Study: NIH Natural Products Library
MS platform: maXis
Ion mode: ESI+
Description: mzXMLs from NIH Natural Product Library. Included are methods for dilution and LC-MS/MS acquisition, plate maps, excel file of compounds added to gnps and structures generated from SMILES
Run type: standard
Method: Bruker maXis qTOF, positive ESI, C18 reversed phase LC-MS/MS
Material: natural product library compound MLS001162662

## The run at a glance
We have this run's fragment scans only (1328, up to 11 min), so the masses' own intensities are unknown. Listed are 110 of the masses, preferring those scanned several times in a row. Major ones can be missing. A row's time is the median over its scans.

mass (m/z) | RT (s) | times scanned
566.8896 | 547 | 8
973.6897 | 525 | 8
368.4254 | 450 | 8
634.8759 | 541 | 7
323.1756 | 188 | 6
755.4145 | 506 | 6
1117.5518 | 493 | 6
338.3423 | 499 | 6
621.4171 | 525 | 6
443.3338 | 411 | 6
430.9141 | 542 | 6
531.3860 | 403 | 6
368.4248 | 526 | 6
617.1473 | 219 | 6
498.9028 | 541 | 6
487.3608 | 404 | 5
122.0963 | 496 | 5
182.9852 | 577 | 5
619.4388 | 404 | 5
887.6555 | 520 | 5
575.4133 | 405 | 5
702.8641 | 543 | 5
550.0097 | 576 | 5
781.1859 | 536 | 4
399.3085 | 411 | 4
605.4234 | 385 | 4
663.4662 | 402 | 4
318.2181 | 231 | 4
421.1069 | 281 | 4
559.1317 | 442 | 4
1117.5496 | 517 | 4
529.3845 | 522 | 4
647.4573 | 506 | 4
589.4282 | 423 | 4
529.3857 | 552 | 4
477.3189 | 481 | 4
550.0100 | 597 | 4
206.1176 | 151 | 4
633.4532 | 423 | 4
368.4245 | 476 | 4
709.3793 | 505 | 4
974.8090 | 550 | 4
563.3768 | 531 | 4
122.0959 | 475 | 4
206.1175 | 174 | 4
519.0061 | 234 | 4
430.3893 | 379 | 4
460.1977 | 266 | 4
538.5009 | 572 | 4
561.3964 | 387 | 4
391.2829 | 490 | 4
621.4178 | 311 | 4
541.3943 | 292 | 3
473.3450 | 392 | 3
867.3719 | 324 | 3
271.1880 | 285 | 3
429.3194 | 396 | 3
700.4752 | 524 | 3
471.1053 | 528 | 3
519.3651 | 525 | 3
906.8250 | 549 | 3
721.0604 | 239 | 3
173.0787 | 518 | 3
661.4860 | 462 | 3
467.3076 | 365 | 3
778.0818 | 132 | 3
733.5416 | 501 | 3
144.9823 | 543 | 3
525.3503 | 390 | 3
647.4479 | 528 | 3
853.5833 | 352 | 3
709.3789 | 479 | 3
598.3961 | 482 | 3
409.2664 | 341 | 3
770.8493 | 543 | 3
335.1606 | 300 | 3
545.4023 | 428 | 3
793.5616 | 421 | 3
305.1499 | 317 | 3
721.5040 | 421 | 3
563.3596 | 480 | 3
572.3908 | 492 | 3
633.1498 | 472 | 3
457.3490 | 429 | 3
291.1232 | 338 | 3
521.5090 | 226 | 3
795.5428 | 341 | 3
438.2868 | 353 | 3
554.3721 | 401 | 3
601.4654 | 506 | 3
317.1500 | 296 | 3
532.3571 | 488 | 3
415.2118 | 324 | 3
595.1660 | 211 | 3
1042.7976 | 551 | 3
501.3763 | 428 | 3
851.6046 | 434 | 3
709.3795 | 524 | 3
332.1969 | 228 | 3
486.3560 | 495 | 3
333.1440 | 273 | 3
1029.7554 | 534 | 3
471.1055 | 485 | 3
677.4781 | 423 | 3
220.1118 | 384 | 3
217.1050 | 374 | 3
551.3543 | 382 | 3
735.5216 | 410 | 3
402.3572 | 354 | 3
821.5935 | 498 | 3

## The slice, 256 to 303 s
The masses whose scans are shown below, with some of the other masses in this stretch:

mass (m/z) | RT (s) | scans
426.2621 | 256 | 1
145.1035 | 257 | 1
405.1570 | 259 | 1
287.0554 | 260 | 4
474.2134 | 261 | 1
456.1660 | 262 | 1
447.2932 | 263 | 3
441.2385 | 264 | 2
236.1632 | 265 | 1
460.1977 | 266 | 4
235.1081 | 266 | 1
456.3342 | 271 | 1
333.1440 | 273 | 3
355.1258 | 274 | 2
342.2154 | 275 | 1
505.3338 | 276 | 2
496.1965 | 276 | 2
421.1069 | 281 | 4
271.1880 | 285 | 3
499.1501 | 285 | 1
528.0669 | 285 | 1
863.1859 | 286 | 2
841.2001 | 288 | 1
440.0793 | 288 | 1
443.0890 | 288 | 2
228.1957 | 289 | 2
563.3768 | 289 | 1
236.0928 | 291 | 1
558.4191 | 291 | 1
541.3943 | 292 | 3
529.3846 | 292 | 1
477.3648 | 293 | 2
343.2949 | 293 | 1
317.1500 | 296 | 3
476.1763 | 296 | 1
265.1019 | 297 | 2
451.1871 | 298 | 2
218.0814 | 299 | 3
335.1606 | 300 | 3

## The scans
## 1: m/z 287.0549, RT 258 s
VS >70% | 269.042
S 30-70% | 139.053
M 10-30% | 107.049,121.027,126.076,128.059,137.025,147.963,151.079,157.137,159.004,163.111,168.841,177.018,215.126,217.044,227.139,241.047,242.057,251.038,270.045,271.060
Composition C15H11O6+; not identified further.

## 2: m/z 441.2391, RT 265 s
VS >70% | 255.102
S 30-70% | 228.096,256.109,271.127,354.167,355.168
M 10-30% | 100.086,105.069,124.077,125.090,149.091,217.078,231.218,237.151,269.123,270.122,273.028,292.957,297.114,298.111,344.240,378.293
Likely Cc1oc2c(C)c3oc(=O)c(CCC(=O)NCCCN4CCOCC4)c(C)c3cc2c1C (C25H32N2O5, [M+H]+). Confidence 0.84.
Fragment ions: 105.069 C8H9+; 124.077 C7H10NO+; 149.091 C5H13N2O3+; 217.078 C15H9N2+; 255.102 C16H15O3+ from *Cc1c(C)c2cc3c(C)c(C)oc3c(C)c2oc1=O; 271.127 C12H19N2O5+; 297.114 C18H17O4+ from *C(=O)CCc1c(C)c2cc3c(C)c(C)oc3c(C)c2oc1=O; 298.111 C17H16NO4+; 354.167 C21H24NO4+ from *CCCNC(=O)CCc1c(C)c2cc3c(C)c(C)oc3c(C)c2oc1=O
Possible structures for C25H32N2O5 [M+H]+ (probability): Cc1oc2c(C)c3oc(=O)c(CCC(=O)NCCCN4CCOCC4)c(C)c3cc2c1C, p=0.84; other, p=0.16

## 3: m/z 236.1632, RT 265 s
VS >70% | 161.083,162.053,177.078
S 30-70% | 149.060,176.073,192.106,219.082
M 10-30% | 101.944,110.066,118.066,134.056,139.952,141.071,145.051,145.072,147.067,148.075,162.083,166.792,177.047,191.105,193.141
Tentative composition C14H22NO2+. Much of the strong signal is not assigned to this ion.

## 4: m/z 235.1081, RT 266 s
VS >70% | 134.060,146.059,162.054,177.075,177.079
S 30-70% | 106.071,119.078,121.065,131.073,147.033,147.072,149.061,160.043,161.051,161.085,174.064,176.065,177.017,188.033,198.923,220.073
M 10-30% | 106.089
Tentative composition C12H15N2O3+. Much of the strong signal is not assigned to this ion.

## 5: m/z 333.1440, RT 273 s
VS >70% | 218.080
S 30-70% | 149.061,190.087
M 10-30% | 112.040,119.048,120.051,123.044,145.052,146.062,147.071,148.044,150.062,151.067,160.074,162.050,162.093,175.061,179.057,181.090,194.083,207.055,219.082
Tentative composition C17H21N2O5+. Confidence 0.57.
Fragment ions: 112.040 C5H6NO2+; 119.048 C8H7O+; 123.044 C7H7O2+; 146.062 C9H8NO+; 149.061 C9H9O2+; 162.093 C10H12NO+; 175.061 C7H11O5+; 190.087 C11H12NO2+; 194.083 C10H12NO3+; 218.080 C12H12NO3+

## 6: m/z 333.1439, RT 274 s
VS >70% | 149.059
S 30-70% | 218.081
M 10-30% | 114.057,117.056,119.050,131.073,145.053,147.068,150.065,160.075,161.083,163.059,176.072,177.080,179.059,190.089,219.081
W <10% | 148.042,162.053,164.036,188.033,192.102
Tentative formulas, best first: C17H21N2O5+ 0.54; C9H25N4O7S+ 0.21. The first would be C17H20N2O5 as [M+H]+. Under C17H21N2O5+: assigned product ions: 219.081 C16H11O+, 218.081 C12H12NO3+, 192.102 C11H14NO2+, 190.089 C11H12NO2+, 188.033 C10H6NO3+, 176.072 C10H10NO2+, 164.036 C8H6NO3+, 163.059 C6H11O5+, 160.075 C10H10NO+, 149.059 C9H9O2+, 119.050 C8H7O+, 117.056 C5H9O3+, 114.057 C5H8NO2+.

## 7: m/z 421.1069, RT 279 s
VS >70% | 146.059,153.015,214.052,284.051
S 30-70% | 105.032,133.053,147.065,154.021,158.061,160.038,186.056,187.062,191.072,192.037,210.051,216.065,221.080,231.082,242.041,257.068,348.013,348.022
Tentatively CC1(C)CC(=O)c2c(O)cc(OCC(=O)Nc3ccc(S(N)(=O)=O)cc3)cc2O1 (C19H20N2O7S, [M+H]+). Confidence 0.54.
Fragment ions: 105.032 C7H5O+; 146.059 C9H8NO+; 153.015 C2H5N2O6+; 158.061 C10H8NO+; 186.056 C11H8NO2+; 187.062 C8H11O5+; 216.065 C12H10NO3+; 221.080 C12H13O4+; 348.022 C15H10NO7S+
Possible structures for C19H20N2O7S [M+H]+ (probability): CC1(C)CC(=O)c2c(O)cc(OCC(=O)Nc3ccc(S(N)(=O)=O)cc3)cc2O1, p=0.54; other, p=0.46

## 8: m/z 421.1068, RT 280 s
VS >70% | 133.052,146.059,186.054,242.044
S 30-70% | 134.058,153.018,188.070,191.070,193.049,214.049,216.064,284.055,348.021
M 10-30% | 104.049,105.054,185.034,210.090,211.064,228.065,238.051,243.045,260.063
C19H20N2O7S, [M+H]+: CC1(C)CC(=O)c2c(O)cc(OCC(=O)Nc3ccc(S(N)(=O)=O)cc3)cc2O1 or an isomer (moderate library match).
Fragment ions: 104.049 C7H6N+; 105.054 C4H9O3+; 146.059 C9H8NO+; 153.018 C7H5O4+; 186.054 C11H8NO2+; 188.070 C11H10NO2+; 191.070 C11H11O3+; 214.049 C12H8NO3+; 228.065 C13H10NO3+; 242.044 C13H8NO4+; 284.055 C15H10NO5+; 348.021 C15H10NO7S+

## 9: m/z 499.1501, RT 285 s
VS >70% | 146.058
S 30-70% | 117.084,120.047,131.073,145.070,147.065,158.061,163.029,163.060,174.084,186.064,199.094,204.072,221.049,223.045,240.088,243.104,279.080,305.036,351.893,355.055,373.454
Tentatively EiM07-29406, O=C(COc1ccc2c(-c3ccccc3)cc(=O)oc2c1)NC(Cc1c[nH]c2ccc(O)cc12)C(=O)O (C28H22N2O7, [M+H]+). Confidence 0.54.
Fragment ions: 147.065 C6H11O4+; 158.061 C10H8NO+; 163.060 C6H11O5+; 240.088 C11H14NO5+; 243.104 C15H15O3+; 355.055 C17H11N2O7+
Possible structures for C28H22N2O7 [M+H]+ (probability): EiM07-29406, O=C(COc1ccc2c(-c3ccccc3)cc(=O)oc2c1)NC(Cc1c[nH]c2ccc(O)cc12)C(=O)O, p=0.54; other, p=0.46

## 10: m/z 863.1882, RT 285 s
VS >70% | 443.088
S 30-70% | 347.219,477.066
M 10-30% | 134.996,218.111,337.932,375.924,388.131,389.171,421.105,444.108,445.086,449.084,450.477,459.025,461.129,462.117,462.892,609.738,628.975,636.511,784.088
Tentatively CC1(C)CC(=O)c2c(O)cc(OCC(=O)Nc3ccc(S(N)(=O)=O)cc3)cc2O1 or a related isomer (C19H20N2O7S, [2M+Na]+). Confidence 0.55. Likely class: Benzopyrans. Another ion of the same compound would help confirm this.
Fragment ions: 218.111 C6H17N3NaO4+

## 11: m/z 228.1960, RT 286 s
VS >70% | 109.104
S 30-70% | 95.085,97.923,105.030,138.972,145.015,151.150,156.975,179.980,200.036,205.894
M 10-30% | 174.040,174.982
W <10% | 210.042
Tentative composition C13H26NO2+. This scan alone may not settle the call. Much of the strong signal is not assigned to this ion.

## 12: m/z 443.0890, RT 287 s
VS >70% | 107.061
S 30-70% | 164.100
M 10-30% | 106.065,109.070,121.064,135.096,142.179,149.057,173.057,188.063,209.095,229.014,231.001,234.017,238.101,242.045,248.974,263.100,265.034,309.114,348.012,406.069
Appears at about the same time as scan 10, and together they fit one molecule, C19H20N2O7S, as [2M+Na]+ there and [M+Na]+ here. Tentatively CC1(C)CC(=O)c2c(O)cc(OCC(=O)Nc3ccc(S(N)(=O)=O)cc3)cc2O1 or a related isomer (C19H20N2O7S, [M+Na]+). Another ion of the same compound would help confirm this. Confidence 0.56.
Fragment ions: 107.061 C6H7N2+; 263.100 C11H16N2NaO4+; 309.114 C17H18NaO4+; 348.012 C13H11NNaO7S+

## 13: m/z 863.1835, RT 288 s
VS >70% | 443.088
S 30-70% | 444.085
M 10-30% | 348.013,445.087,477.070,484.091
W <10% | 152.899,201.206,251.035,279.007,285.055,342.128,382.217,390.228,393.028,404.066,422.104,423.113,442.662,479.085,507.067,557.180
Tentatively CC1(C)CC(=O)c2c(O)cc(OCC(=O)Nc3ccc(S(N)(=O)=O)cc3)cc2O1 or a related isomer (C19H20N2O7S, [2M+Na]+). Another ion of the same compound would help confirm this. Confidence 0.56.
Fragment ions: 201.206 C10H25N4+

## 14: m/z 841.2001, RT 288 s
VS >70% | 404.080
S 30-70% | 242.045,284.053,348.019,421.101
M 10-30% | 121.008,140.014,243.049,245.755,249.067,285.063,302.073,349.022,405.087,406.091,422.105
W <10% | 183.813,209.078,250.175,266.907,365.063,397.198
Appears at about the same time as scan 10, and the two masses fit one molecule, C19H20N2O7S, as [2M+Na]+ there and [2M+H]+ here. That would make the ion C38H41N4O14S2+.
Fragment ions: 121.008 C2H5N2O2S+; 250.175 C10H24N3O4+

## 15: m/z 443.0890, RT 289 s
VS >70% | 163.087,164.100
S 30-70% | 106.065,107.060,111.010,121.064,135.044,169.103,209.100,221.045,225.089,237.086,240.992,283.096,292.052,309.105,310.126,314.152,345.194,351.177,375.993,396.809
Appears at about the same time as scan 10, and together they fit one molecule, C19H20N2O7S, as [2M+Na]+ there and [M+Na]+ here. That would make the ion C19H20N2NaO7S+.
Fragment ions: 107.060 C6H7N2+; 111.010 C2H7O3S+; 135.044 C8H7O2+; 163.087 C9H11N2O+

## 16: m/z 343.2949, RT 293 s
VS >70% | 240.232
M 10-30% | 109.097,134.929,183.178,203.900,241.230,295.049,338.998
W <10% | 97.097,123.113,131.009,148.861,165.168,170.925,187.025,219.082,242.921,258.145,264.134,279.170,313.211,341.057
Composition C19H39N2O3+; not identified further. Confidence 0.98.
Fragment ions: 240.232 C15H30NO+; 241.230 C14H29N2O+

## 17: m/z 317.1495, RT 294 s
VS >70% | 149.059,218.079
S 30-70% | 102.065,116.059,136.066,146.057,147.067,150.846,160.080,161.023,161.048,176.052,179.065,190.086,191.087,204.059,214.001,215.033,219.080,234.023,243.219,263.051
Tentative composition C17H21N2O4+. Another ion of the same compound would help confirm this. Confidence 0.89.
Fragment ions: 147.067 C6H11O4+; 149.059 C9H9O2+; 161.023 C9H5O3+; 190.086 C11H12NO2+; 191.087 C15H11+; 215.033 C12H7O4+; 218.079 C12H12NO3+; 219.080 C16H11O+

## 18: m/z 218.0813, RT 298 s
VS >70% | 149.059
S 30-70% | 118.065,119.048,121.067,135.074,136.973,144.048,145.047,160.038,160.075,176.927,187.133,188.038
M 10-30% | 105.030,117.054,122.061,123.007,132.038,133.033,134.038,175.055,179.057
Tentative composition C12H12NO3+. Possibly formed in the source.

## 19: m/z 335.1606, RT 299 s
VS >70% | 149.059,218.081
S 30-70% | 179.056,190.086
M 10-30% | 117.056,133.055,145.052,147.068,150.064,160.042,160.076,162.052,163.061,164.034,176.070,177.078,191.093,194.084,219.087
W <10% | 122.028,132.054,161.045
Ion C17H23N2O5+, likely [M+H]+ of C17H22N2O5; structure open. Confidence 0.90.
Fragment ions: 117.056 C5H9O3+; 149.059 C9H9O2+; 160.076 C10H10NO+; 161.045 C6H9O5+; 163.061 C6H11O5+; 164.034 C8H6NO3+; 176.070 C10H10NO2+; 177.078 C7H13O5+; 190.086 C11H12NO2+; 191.093 C8H15O5+; 218.081 C12H12NO3+
Possible structures for C17H22N2O5 [M+H]+ (probability): COc1cc(OC)c2cc(C(=O)NC(C(=O)O)C(C)C)n(C)c2c1, p=0.08; COc1ccc(OC)c2c1cc(C(=O)NC(C(=O)O)C(C)C)n2C, p=0.08; other, p=0.84

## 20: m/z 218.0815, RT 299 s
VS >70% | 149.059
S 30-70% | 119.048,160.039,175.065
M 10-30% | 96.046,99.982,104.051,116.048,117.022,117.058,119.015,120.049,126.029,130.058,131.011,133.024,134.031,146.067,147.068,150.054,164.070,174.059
Tentative composition C12H12NO3+. Possibly formed in the source. Confidence 0.71.
Fragment ions: 96.046 C5H6NO+; 104.051 C7H6N+; 119.048 C8H7O+; 149.059 C9H9O2+; 150.054 C8H8NO2+; 160.039 C9H6NO2+; 164.070 C9H10NO2+

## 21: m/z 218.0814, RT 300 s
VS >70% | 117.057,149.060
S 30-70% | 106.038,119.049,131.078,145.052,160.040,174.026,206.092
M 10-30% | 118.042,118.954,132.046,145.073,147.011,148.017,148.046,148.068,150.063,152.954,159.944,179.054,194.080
Tentative composition C12H12NO3+. Possibly formed in the source.

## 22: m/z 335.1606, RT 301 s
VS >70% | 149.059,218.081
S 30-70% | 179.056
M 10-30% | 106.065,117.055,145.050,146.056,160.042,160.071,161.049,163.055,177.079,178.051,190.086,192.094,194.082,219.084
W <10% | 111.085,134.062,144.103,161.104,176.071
Ion C17H23N2O5+, likely [M+H]+ of C17H22N2O5; structure open. Confidence 0.74. Likely class: Carboxylic acids and derivatives.
Fragment ions: 106.065 C7H8N+; 117.055 C5H9O3+; 134.062 C8H8NO+; 144.103 C7H14NO2+; 145.050 C6H9O4+; 149.059 C9H9O2+; 163.055 C13H7+; 176.071 C10H10NO2+; 178.051 C9H8NO3+; 190.086 C11H12NO2+; 194.082 C10H12NO3+; 218.081 C12H12NO3+
Possible structures for C17H22N2O5 [M+H]+ (probability): COc1cc(OC)c2cc(C(=O)NC(C(=O)O)C(C)C)n(C)c2c1, p=0.38; COc1cc2cc(C(=O)NC(C(=O)O)C(C)C)n(C)c2cc1OC, p=0.09; COc1ccc(OC)c2c1cc(C(=O)NC(C(=O)O)C(C)C)n2C, p=0.05; other, p=0.48

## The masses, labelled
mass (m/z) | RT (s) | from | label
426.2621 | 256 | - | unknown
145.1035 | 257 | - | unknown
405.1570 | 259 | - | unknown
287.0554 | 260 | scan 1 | probably C15H11O6+
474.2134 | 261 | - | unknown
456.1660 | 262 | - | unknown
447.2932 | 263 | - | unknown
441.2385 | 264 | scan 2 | likely Cc1oc2c(C)c3oc(=O)c(CCC(=O)NCCCN4CCOCC4)c(C)c3cc2c1C, C25H32N2O5 [M+H]+
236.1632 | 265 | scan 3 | tentatively C14H22NO2+ (the spectrum may be mixed)
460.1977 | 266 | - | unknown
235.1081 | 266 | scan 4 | tentatively C12H15N2O3+ (the spectrum may be mixed)
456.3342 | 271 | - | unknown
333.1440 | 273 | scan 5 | tentatively C17H21N2O5+
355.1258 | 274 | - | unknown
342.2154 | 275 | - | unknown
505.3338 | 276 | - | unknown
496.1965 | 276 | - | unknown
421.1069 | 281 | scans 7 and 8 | tentatively CC1(C)CC(=O)c2c(O)cc(OCC(=O)Nc3ccc(S(N)(=O)=O)cc3)cc2O1, C19H20N2O7S [M+H]+
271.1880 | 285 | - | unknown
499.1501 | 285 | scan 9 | tentatively EiM07-29406, C28H22N2O7 [M+H]+
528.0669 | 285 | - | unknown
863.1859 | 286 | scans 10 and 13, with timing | probably [2M+Na]+ of the molecule that gives 443.0890 (C19H20N2O7S)
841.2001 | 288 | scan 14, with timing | probably [2M+H]+ of the molecule that gives 443.0890 (C19H20N2O7S)
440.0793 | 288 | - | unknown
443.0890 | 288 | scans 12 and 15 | tentatively CC1(C)CC(=O)c2c(O)cc(OCC(=O)Nc3ccc(S(N)(=O)=O)cc3)cc2O1 or an isomer, C19H20N2O7S [M+Na]+
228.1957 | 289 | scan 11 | tentatively C13H26NO2+ (the spectrum may be mixed)
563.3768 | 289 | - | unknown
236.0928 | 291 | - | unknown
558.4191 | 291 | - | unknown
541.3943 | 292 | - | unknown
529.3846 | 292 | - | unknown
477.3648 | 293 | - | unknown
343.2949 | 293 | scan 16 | C19H39N2O3+
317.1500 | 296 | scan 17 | tentatively C17H21N2O4+
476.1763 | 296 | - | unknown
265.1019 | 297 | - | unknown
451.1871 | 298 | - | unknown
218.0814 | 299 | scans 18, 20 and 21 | tentatively C12H12NO3+
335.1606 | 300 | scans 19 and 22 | probably C17H22N2O5 [M+H]+

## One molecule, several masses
- At 288 s, 3 masses probably come from one molecule, tentatively CC1(C)CC(=O)c2c(O)cc(OCC(=O)Nc3ccc(S(N)(=O)=O)cc3)cc2O1 or an isomer (C19H20N2O7S): 443.0890 [M+Na]+, 841.2001 [2M+H]+ and 863.1859 [2M+Na]+.